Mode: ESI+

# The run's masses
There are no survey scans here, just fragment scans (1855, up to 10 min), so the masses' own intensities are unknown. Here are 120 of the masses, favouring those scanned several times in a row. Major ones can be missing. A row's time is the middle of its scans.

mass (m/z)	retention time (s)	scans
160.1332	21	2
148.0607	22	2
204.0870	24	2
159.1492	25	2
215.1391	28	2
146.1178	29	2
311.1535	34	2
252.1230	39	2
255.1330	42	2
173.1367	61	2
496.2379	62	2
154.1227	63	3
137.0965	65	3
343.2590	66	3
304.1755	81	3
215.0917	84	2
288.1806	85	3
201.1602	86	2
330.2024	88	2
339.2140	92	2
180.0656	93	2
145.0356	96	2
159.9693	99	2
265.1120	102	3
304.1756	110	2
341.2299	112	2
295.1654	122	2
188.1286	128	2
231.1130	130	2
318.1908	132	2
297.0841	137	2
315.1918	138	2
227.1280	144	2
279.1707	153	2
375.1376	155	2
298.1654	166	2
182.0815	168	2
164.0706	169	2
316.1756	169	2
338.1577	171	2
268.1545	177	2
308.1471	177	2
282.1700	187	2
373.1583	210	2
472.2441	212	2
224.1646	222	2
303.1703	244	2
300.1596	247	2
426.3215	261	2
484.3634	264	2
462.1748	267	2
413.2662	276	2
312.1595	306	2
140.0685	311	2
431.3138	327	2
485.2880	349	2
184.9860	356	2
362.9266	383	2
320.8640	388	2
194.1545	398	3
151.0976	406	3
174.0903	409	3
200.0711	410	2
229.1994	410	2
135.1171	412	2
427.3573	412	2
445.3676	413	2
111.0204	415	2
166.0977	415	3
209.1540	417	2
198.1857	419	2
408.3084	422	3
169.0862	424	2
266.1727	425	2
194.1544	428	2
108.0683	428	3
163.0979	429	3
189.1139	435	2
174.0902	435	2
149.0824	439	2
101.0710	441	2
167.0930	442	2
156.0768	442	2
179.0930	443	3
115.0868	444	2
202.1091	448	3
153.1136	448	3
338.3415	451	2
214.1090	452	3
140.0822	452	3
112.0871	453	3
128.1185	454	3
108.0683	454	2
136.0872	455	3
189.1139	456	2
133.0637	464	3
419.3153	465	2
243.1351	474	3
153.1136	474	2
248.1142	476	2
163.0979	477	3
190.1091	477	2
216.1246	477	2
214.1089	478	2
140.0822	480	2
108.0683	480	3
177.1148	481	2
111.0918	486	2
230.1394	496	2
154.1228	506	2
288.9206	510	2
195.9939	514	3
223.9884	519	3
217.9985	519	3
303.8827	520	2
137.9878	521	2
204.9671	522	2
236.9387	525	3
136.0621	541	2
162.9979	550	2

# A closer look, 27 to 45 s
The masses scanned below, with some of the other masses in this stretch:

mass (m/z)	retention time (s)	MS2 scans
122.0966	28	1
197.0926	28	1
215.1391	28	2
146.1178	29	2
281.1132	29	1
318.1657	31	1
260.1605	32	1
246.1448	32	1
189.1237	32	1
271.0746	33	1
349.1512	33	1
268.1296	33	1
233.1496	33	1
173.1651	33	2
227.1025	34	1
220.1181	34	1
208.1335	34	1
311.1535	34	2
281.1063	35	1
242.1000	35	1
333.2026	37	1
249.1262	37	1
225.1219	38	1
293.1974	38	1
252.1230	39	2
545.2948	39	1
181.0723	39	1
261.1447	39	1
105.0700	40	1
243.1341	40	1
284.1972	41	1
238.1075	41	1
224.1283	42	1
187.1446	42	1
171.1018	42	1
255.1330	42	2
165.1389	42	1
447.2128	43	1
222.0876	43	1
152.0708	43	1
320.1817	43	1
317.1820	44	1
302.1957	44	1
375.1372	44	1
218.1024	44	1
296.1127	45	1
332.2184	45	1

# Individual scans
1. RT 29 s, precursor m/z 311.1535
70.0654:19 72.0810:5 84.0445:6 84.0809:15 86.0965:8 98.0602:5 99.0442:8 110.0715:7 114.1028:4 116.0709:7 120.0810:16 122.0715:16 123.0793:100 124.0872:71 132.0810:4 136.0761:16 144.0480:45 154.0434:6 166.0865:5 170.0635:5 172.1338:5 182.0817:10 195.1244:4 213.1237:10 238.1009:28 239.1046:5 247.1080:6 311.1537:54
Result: Formula candidates: C14H23N4O2S+, score 0.85. Top candidate: [M+H]+ of C14H22N4O2S. Assuming C14H23N4O2S+: fragments: 238.1009 C11H16N3OS+, 195.1244 C9H15N4O+, 172.1338 C9H18NO2+, 170.0635 C8H12NOS+, 166.0865 C9H12NO2+, 154.0434 C6H8N3S+, 144.0480 C6H10NOS+, 136.0761 C8H10NO+, 132.0810 C9H10N+, 124.0872 C6H10N3+, 122.0715 C6H8N3+, 120.0810 C8H10N+, 116.0709 C5H10NO2+, 114.1028 C5H12N3+, 110.0715 C5H8N3+, 99.0442 C5H7O2+, 98.0602 C5H8NO+, 86.0965 C5H12N+, 84.0809 C5H10N+, 84.0445 C4H6NO+, 72.0810 C4H10N+, 70.0654 C4H8N+.

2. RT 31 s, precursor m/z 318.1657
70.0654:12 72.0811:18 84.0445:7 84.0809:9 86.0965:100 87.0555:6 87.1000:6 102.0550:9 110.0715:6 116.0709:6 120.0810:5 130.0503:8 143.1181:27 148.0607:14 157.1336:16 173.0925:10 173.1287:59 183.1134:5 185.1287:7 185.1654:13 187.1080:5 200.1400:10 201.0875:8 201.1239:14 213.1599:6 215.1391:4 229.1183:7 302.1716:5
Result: Ion C13H24N3O6+, likely [M+H]+ of C13H23N3O6; structure open. (p = 0.97).
Peak formulas, by exact mass:
- 229.1183 C10H17N2O4+ loss of C3H7NO2
- 215.1391 C10H19N2O3+
- 213.1599 C11H21N2O2+
- 201.1239 C9H17N2O3+
- 201.0875 C8H13N2O4+
- 200.1400 C9H18N3O2+
- 187.1080 C8H15N2O3+
- 185.1654 C10H21N2O+
- 185.1287 C9H17N2O2+
- 183.1134 C9H15N2O2+
- 173.1287 C8H17N2O2+
- 173.0925 C7H13N2O3+
- 157.1336 C8H17N2O+
- 148.0607 C5H10NO4+
- 143.1181 C7H15N2O+
- 130.0503 C5H8NO3+
- 120.0810 C8H10N+
- 116.0709 C5H10NO2+
- 110.0715 C5H8N3+
- 102.0550 C4H8NO2+
- 87.0555 C3H7N2O+
- 86.0965 C5H12N+
- 84.0809 C5H10N+
- 84.0445 C4H6NO+
- 72.0811 C4H10N+
- 70.0654 C4H8N+

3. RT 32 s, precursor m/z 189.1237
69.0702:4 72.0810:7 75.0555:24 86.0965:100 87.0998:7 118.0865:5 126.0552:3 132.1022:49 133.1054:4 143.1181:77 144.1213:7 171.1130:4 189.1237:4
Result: Ion C8H17N2O3+, likely [M+H]+ of C8H16N2O3; structure open. (p = 0.95).
Candidates for C8H16N2O3 [M+H]+, with the chance of each:
- Gly-Ile, CCC(C)C(NC(=O)CN)C(=O)O: 0.15
- Gly-Leu, CC(C)CC(NC(=O)CN)C(=O)O: 0.12
- other: 0.73
Peak formulas, by exact mass:
- 189.1237 precursor
- 171.1130 C8H15N2O2+ loss of H2O
- 143.1181 C7H15N2O+ loss of CH2O2
- 132.1022 C6H14NO2+ loss of C2H3NO
- 118.0865 C5H12NO2+ loss of C3H5NO
- 86.0965 C5H12N+
- 75.0555 C2H7N2O+
- 72.0810 C4H10N+
- 69.0702 C5H9+

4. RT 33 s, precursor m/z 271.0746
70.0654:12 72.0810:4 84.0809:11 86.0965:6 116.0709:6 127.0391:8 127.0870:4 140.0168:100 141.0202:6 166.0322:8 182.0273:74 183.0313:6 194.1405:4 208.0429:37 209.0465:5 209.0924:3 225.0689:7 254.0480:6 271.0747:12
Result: [M+H]+ of C11H14N2O4S, probably 3-(Cystein-S-yl)paracetamol, CC(=O)Nc1ccc(O)c(SCC(N)C(=O)O)c1. (p = 0.74).
Candidates for C11H14N2O4S [M+H]+, with the chance of each:
- 3-(Cystein-S-yl)paracetamol, CC(=O)Nc1ccc(O)c(SCC(N)C(=O)O)c1: 0.74
- other: 0.26
Peak formulas, by exact mass:
- 271.0747 precursor
- 254.0480 C11H12NO4S+ loss of NH3
- 225.0689 C10H13N2O2S+ loss of CH2O2
- 208.0429 C10H10NO2S+ loss of CH5NO2
- 182.0273 C8H8NO2S+ from *Sc1cc(NC(C)=O)ccc1O
- 166.0322 C8H8NOS+
- 140.0168 C6H6NOS+
- 127.0391 C6H7O3+
- 116.0709 C5H10NO2+
- 86.0965 C5H12N+
- 84.0809 C5H10N+
- 72.0810 C4H10N+
- 70.0654 C4H8N+

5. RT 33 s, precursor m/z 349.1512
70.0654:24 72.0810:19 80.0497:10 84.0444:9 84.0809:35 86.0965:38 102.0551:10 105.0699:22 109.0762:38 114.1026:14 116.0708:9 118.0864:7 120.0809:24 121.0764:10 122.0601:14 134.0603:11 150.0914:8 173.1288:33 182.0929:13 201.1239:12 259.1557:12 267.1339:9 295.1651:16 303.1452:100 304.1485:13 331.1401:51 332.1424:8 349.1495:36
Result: Best ion formula, uncertain: C16H21N4O5+. This ion alone may not settle the call. (p = 0.59).
Peak formulas, by exact mass:
- 349.1495 precursor
- 331.1401 C16H19N4O4+ loss of H2O
- 303.1452 C15H19N4O3+ loss of CH2O2
- 267.1339 C13H19N2O4+ loss of C3H2N2O
- 259.1557 C14H19N4O+ loss of C2H2O4
- 201.1239 C9H17N2O3+
- 182.0929 C8H12N3O2+
- 173.1288 C8H17N2O2+
- 150.0914 C9H12NO+
- 134.0603 C8H8NO+
- 122.0601 C7H8NO+
- 121.0764 C7H9N2+
- 120.0809 C8H10N+
- 118.0864 C5H12NO2+
- 116.0708 C5H10NO2+
- 114.1026 C5H12N3+
- 109.0762 C6H9N2+
- 105.0699 C8H9+
- 102.0551 C4H8NO2+
- 86.0965 C5H12N+
- 84.0809 C5H10N+
- 84.0444 C4H6NO+
- 80.0497 C5H6N+
- 72.0810 C4H10N+
- 70.0654 C4H8N+

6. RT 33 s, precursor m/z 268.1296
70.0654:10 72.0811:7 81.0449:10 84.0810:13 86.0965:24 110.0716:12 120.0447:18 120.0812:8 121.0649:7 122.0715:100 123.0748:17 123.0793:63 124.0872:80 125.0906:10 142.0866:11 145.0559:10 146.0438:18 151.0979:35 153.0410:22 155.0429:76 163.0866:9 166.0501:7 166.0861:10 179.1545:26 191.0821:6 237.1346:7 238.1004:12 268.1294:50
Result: Best ion formula, uncertain: C12H18N3O4+. (p = 0.76).
Peak formulas, by exact mass:
- 268.1294 precursor
- 191.0821 C10H11N2O2+ loss of C2H7NO2
- 166.0861 C9H12NO2+
- 166.0501 C8H8NO3+
- 163.0866 C9H11N2O+
- 142.0866 C7H12NO2+
- 124.0872 C6H10N3+
- 123.0793 C6H9N3+•
- 122.0715 C6H8N3+
- 121.0649 C8H9O+
- 120.0812 C8H10N+
- 120.0447 C7H6NO+
- 110.0716 C5H8N3+
- 86.0965 C5H12N+
- 84.0810 C5H10N+
- 81.0449 C4H5N2+
- 72.0811 C4H10N+
- 70.0654 C4H8N+

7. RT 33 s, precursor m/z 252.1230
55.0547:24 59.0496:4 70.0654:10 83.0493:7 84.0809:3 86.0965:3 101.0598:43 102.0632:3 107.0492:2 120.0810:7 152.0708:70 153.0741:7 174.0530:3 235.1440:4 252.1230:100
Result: Ion formula C13H18NO4+; adduct and structure open. (p = 1.00).
Peak formulas, by exact mass:
- 252.1230 precursor
- 152.0708 C8H10NO2+
- 120.0810 C8H10N+
- 101.0598 C5H9O2+
- 84.0809 C5H10N+
- 83.0493 C5H7O+
- 70.0654 C4H8N+
- 59.0496 C3H7O+
- 55.0547 C4H7+

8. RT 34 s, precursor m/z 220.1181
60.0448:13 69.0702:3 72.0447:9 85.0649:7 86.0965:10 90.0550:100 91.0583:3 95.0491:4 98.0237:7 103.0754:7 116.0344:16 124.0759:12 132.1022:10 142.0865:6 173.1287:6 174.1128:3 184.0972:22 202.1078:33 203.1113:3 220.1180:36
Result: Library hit: pantothenic acid; C9H17NO5; [M+H]+; CC(C)(CO)C(O)C(=O)NCCC(=O)O.
Peak formulas, by exact mass:
- 220.1180 precursor
- 202.1078 C9H16NO4+ loss of H2O
- 184.0972 C9H14NO3+ loss of 2 H2O
- 174.1128 C8H16NO3+ loss of CH2O2
- 142.0865 C7H12NO2+ loss of C2H6O3
- 124.0759 C7H10NO+
- 116.0344 C4H6NO3+ from *C(=O)NCCC(=O)O
- 103.0754 C5H11O2+ from *C(O)C(C)(C)CO
- 98.0237 C4H4NO2+
- 95.0491 C6H7O+
- 90.0550 C3H8NO2+
- 86.0965 C5H12N+
- 85.0649 C5H9O+
- 72.0447 C3H6NO+
- 69.0702 C5H9+

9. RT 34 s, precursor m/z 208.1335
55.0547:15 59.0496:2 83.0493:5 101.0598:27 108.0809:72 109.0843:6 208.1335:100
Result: Ion formula C12H18NO2+; adduct and structure open. (p = 1.00).
Peak formulas, by exact mass:
- 208.1335 precursor
- 108.0809 C7H10N+
- 101.0598 C5H9O2+
- 83.0493 C5H7O+
- 55.0547 C4H7+

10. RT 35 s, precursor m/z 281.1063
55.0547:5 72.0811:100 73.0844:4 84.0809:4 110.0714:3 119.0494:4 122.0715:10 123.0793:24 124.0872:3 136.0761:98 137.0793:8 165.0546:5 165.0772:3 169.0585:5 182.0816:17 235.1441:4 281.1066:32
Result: Ion C12H17N4O2S+, likely [M+H]+ of C12H16N4O2S; structure open. This scan alone may not settle the call. (p = 0.75).
Candidates, with the chance of each:
- Cc1ncc(Cn2c(C)c(CCO)sc2=O)c(N)n1 as [M+H]+: 0.38
- Cc1ncc(C[n+]2csc(CCOO)c2C)c(N)n1 as [M]+: 0.05
- CC1=C(CCO)S(=O)C=[N+]1Cc1cnc(C)nc1N as [M]+: 0.03
- other: 0.54
Peak formulas, by exact mass:
- 281.1066 precursor
- 136.0761 C8H10NO+
- 123.0793 C6H9N3+•
- 122.0715 C6H8N3+
- 119.0494 C8H7O+
- 84.0809 C5H10N+
- 72.0811 C4H10N+
- 55.0547 C4H7+

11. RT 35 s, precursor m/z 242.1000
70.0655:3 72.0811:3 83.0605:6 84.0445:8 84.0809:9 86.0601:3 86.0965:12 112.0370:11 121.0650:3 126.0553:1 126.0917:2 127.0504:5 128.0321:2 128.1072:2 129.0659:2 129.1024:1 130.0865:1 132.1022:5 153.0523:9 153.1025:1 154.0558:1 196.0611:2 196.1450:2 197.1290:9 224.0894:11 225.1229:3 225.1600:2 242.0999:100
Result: Elutes with scan 8, and the two masses fit one molecule, C9H17NO5, as [M+H]+ there and [M+Na]+ here. That would make the ion C9H17NNaO5+.
Candidates for C9H17NO5 [M+Na]+, with the chance of each:
- pantothenic acid, CC(C)(CO)C(O)C(=O)NCCC(=O)O: 0.18
- other: 0.82
Peak formulas, by exact mass:
- 242.0999 precursor
- 224.0894 C9H15NNaO4+ loss of H2O
- 153.0523 C6H10NaO3+ loss of C3H7NO2
- 132.1022 C6H14NO2+
- 130.0865 C6H12NO2+
- 128.1072 C7H14NO+
- 128.0321 C3H7NNaO3+
- 126.0917 C7H12NO+
- 126.0553 C6H8NO2+
- 121.0650 C8H9O+
- 112.0370 C3H7NNaO2+
- 86.0965 C5H12N+
- 86.0601 C4H8NO+
- 84.0809 C5H10N+
- 84.0445 C4H6NO+
- 72.0811 C4H10N+
- 70.0655 C4H8N+

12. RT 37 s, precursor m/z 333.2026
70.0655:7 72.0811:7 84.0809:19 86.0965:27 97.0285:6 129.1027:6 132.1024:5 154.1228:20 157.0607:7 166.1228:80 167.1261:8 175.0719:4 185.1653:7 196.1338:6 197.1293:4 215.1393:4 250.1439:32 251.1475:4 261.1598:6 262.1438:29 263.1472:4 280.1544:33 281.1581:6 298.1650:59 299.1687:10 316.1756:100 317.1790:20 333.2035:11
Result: Ion formula C15H29N2O6+; adduct and structure open. (p = 0.93).
Peak formulas, by exact mass:
- 333.2035 precursor
- 316.1756 C15H26NO6+ loss of NH3
- 298.1650 C15H24NO5+ loss of H2O + NH3
- 280.1544 C15H22NO4+ loss of 2 H2O + NH3
- 262.1438 C15H20NO3+
- 261.1598 C15H21N2O2+
- 250.1439 C14H20NO3+
- 215.1393 C10H19N2O3+
- 196.1338 C11H18NO2+
- 185.1653 C10H21N2O+
- 175.0719 C6H11N2O4+
- 166.1228 C10H16NO+
- 157.0607 C6H9N2O3+
- 154.1228 C9H16NO+
- 132.1024 C6H14NO2+
- 129.1027 C6H13N2O+
- 97.0285 C5H5O2+
- 86.0965 C5H12N+
- 84.0809 C5H10N+
- 72.0811 C4H10N+
- 70.0655 C4H8N+

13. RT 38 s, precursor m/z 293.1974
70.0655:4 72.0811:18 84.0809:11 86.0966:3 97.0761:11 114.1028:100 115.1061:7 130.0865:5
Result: Best ion formula, uncertain: C15H25N4O2+. (p = 0.58).
Peak formulas, by exact mass:
- 130.0865 C6H12NO2+
- 114.1028 C5H12N3+
- 97.0761 C5H9N2+
- 84.0809 C5H10N+
- 72.0811 C4H10N+
- 70.0655 C4H8N+

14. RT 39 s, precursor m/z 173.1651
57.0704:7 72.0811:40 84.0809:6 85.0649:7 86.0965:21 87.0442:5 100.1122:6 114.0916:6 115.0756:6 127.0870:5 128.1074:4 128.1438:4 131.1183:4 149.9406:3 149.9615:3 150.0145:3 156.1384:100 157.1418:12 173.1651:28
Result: Ion C9H21N2O+, likely [M+H]+ of C9H20N2O; structure open. (p = 0.96).
Peak formulas, by exact mass:
- 173.1651 precursor
- 156.1384 C9H18NO+ loss of NH3
- 128.1074 C7H14NO+ loss of C2H7N
- 114.0916 C6H12NO+ loss of C3H9N
- 100.1122 C6H14N+ loss of C3H7NO
- 86.0965 C5H12N+ loss of C4H9NO
- 85.0649 C5H9O+ loss of C4H12N2
- 84.0809 C5H10N+ loss of C4H11NO
- 72.0811 C4H10N+
- 57.0704 C4H9+

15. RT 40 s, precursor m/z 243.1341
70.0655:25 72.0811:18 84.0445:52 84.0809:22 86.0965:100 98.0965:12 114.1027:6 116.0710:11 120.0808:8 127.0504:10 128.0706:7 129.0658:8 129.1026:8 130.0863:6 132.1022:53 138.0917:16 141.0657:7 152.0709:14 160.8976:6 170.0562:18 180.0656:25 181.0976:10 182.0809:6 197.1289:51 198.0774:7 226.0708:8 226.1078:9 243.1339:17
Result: Ion formula C11H19N2O4+; adduct and structure open. (p = 1.00).
Peak formulas, by exact mass:
- 243.1339 precursor
- 226.1078 C11H16NO4+ loss of NH3
- 197.1289 C10H17N2O2+ loss of CH2O2
- 182.0809 C9H12NO3+ loss of C2H7NO
- 181.0976 C9H13N2O2+ loss of C2H6O2
- 180.0656 C9H10NO3+
- 152.0709 C8H10NO2+ loss of C3H9NO2
- 141.0657 C6H9N2O2+
- 138.0917 C8H12NO+
- 132.1022 C6H14NO2+
- 130.0863 C6H12NO2+
- 129.1026 C6H13N2O+
- 129.0658 C5H9N2O2+
- 128.0706 C6H10NO2+
- 127.0504 C5H7N2O2+
- 120.0808 C8H10N+
- 116.0710 C5H10NO2+
- 98.0965 C6H12N+
- 86.0965 C5H12N+
- 84.0809 C5H10N+
- 84.0445 C4H6NO+
- 72.0811 C4H10N+
- 70.0655 C4H8N+

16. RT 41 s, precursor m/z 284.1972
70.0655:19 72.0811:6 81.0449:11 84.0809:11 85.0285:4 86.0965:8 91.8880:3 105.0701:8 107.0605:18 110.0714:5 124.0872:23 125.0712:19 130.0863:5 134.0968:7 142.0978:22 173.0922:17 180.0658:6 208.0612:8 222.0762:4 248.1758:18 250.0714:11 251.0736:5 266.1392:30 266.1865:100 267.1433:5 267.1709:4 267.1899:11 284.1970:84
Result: Ion C14H26N3O3+, likely [M+H]+ of C14H25N3O3; structure open. (p = 0.82).
Candidates for C14H25N3O3 [M+H]+, with the chance of each:
- O=C(CCCCCCCO)NC(CO)Cc1cnc[nH]1 (in silico): 0.06
- CCC(O)CCCCC(=O)NC(CO)Cc1cnc[nH]1 (in silico): 0.05
- other: 0.89
Peak formulas, by exact mass:
- 284.1970 precursor
- 267.1709 C14H23N2O3+ loss of NH3
- 266.1865 C14H24N3O2+ loss of H2O
- 248.1758 C14H22N3O+ loss of 2 H2O
- 173.0922 C7H13N2O3+
- 142.0978 C6H12N3O+
- 134.0968 C9H12N+
- 130.0863 C6H12NO2+
- 125.0712 C6H9N2O+
- 124.0872 C6H10N3+
- 110.0714 C5H8N3+
- 107.0605 C6H7N2+
- 105.0701 C8H9+
- 86.0965 C5H12N+
- 84.0809 C5H10N+
- 81.0449 C4H5N2+
- 72.0811 C4H10N+
- 70.0655 C4H8N+

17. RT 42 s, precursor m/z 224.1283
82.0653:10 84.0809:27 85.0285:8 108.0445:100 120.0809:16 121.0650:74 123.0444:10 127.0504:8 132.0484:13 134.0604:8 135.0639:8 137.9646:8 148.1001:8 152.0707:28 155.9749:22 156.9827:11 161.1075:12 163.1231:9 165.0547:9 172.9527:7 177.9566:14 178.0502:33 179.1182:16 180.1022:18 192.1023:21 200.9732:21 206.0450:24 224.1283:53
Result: Ion formula C12H18NO3+; adduct and structure open. (p = 1.00).
Peak formulas, by exact mass:
- 224.1283 precursor
- 192.1023 C11H14NO2+ loss of CH4O
- 180.1022 C10H14NO2+ loss of C2H4O
- 165.0547 C9H9O3+ loss of C3H9N
- 152.0707 C8H10NO2+ loss of C4H8O
- 134.0604 C8H8NO+ loss of C4H10O2
- 123.0444 C7H7O2+
- 121.0650 C8H9O+
- 120.0809 C8H10N+
- 108.0445 C6H6NO+
- 85.0285 C4H5O2+
- 84.0809 C5H10N+
- 82.0653 C5H8N+

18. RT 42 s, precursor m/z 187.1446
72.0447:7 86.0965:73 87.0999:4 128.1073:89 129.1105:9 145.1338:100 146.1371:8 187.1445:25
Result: Neutral formula C9H18N2O2 ([M+H]+); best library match N-(5-acetamidopentyl)acetamide, SMILES C(C)(=O)NCCCCCNC(C)=O.
Peak formulas, by exact mass:
- 187.1445 precursor
- 145.1338 C7H17N2O+ loss of C2H2O
- 128.1073 C7H14NO+ from *CCCCCNC(C)=O
- 86.0965 C5H12N+
- 72.0447 C3H6NO+

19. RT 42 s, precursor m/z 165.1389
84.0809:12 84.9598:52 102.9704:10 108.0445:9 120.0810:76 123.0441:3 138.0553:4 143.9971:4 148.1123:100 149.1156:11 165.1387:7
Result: Ion formula C10H17N2+; adduct and structure open. (p = 0.99).
Candidates for C10H16N2 [M+H]+, with the chance of each:
- 2-(1-methylpyrrol-2-yl)piperidine, Cn1cccc1C1CCCCN1: 0.14
- other: 0.86
Peak formulas, by exact mass:
- 165.1387 precursor
- 148.1123 C10H14N+ loss of NH3
- 120.0810 C8H10N+ loss of C2H7N
- 84.0809 C5H10N+ loss of C5H7N

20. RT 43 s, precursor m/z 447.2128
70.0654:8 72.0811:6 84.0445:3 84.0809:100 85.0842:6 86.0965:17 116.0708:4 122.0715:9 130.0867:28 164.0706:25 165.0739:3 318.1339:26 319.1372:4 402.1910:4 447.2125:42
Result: Fragments with one fitting formula: 130.0867 C6H12NO2+, 122.0715 C6H8N3+, 86.0965 C5H12N+, 84.0809 C5H10N+, 72.0811 C4H10N+, 70.0654 C4H8N+. Formula candidates: C23H31N2O7+, score 0.47.

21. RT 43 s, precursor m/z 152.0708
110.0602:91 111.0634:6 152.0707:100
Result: Ion formula C8H10NO2+; adduct and structure open. (p = 1.00).
Peak formulas, by exact mass:
- 152.0707 precursor
- 110.0602 C6H8NO+ loss of C2H2O

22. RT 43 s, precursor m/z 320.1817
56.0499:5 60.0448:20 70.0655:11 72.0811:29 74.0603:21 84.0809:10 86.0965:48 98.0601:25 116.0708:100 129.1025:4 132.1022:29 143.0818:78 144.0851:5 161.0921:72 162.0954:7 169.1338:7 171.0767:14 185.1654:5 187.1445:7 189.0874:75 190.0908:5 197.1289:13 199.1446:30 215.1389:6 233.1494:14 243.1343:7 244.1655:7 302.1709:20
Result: Ion C13H26N3O6+, likely [M+H]+ of C13H25N3O6; structure open. (p = 0.97).
Candidates for C13H25N3O6 [M+H]+, with the chance of each:
- Ser-Thr-Ile, CCC(C)C(NC(=O)C(NC(=O)C(N)CO)C(C)O)C(=O)O: 0.10
- Ser-Thr-Leu, CC(C)CC(NC(=O)C(NC(=O)C(N)CO)C(C)O)C(=O)O: 0.10
- other: 0.80
Peak formulas, by exact mass:
- 302.1709 C13H24N3O5+ loss of H2O
- 244.1655 C11H22N3O3+ loss of C2H4O3
- 243.1343 C11H19N2O4+ loss of C2H7NO2
- 233.1494 C10H21N2O4+ loss of C3H5NO2
- 215.1389 C10H19N2O3+
- 199.1446 C10H19N2O2+
- 197.1289 C10H17N2O2+
- 189.0874 C7H13N2O4+
- 187.1445 C9H19N2O2+
- 185.1654 C10H21N2O+
- 171.0767 C7H11N2O3+
- 169.1338 C9H17N2O+
- 161.0921 C6H13N2O3+
- 143.0818 C6H11N2O2+
- 132.1022 C6H14NO2+
- 129.1025 C6H13N2O+
- 116.0708 C5H10NO2+
- 98.0601 C5H8NO+
- 86.0965 C5H12N+
- 84.0809 C5H10N+
- 74.0603 C3H8NO+
- 72.0811 C4H10N+
- 70.0655 C4H8N+
- 60.0448 C2H6NO+
- 56.0499 C3H6N+

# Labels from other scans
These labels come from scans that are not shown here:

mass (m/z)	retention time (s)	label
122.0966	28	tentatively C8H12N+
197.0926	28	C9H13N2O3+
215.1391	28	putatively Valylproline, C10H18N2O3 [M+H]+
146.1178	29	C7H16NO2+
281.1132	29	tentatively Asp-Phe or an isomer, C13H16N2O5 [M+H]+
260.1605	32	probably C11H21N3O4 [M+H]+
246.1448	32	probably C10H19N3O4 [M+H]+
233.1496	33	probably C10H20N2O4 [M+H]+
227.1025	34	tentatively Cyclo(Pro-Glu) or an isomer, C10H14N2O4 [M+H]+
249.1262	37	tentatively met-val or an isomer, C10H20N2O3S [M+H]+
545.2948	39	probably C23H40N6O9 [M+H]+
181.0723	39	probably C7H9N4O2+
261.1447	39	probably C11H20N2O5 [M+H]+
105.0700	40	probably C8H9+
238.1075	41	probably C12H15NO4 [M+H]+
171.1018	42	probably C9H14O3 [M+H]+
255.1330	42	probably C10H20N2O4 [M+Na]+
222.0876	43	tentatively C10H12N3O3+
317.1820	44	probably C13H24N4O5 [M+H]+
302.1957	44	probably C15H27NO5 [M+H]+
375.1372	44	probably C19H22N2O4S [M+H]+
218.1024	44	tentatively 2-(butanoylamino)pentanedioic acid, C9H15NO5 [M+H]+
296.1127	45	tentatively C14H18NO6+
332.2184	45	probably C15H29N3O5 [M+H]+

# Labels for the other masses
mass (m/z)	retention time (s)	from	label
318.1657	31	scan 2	probably C13H23N3O6 [M+H]+
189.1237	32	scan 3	probably C8H16N2O3 [M+H]+
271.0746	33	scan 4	likely 3-(Cystein-S-yl)paracetamol, C11H14N2O4S [M+H]+
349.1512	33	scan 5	tentatively C16H21N4O5+
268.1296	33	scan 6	tentatively C12H18N3O4+
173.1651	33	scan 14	probably C9H20N2O [M+H]+
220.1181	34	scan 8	putatively pantothenic acid, C9H17NO5 [M+H]+
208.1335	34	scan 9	C12H18NO2+
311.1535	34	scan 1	unassigned
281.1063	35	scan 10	probably C12H16N4O2S [M+H]+
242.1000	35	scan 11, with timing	probably [M+Na]+ of the molecule that gives 220.1181 (putatively pantothenic acid)
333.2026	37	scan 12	C15H29N2O6+
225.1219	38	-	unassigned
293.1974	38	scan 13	tentatively C15H25N4O2+
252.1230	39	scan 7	C13H18NO4+
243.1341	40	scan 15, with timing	probably [M+H-H2O]+ of the molecule that gives 261.1447 (C11H20N2O5)
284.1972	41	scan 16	probably C14H25N3O3 [M+H]+
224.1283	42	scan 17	C12H18NO3+
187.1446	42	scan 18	putatively N-(5-acetamidopentyl)acetamide, C9H18N2O2 [M+H]+
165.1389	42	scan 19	C10H17N2+
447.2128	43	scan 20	unassigned
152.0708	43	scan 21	C8H10NO2+
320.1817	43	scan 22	probably C13H25N3O6 [M+H]+

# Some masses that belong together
- At 34 s, 2 masses probably come from one molecule, putatively pantothenic acid (C9H17NO5): 220.1181 [M+H]+ and 242.1000 [M+Na]+.
- At 39 s, 2 masses probably come from one molecule, C11H20N2O5: 261.1447 [M+H]+ and 243.1341 [M+H-H2O]+.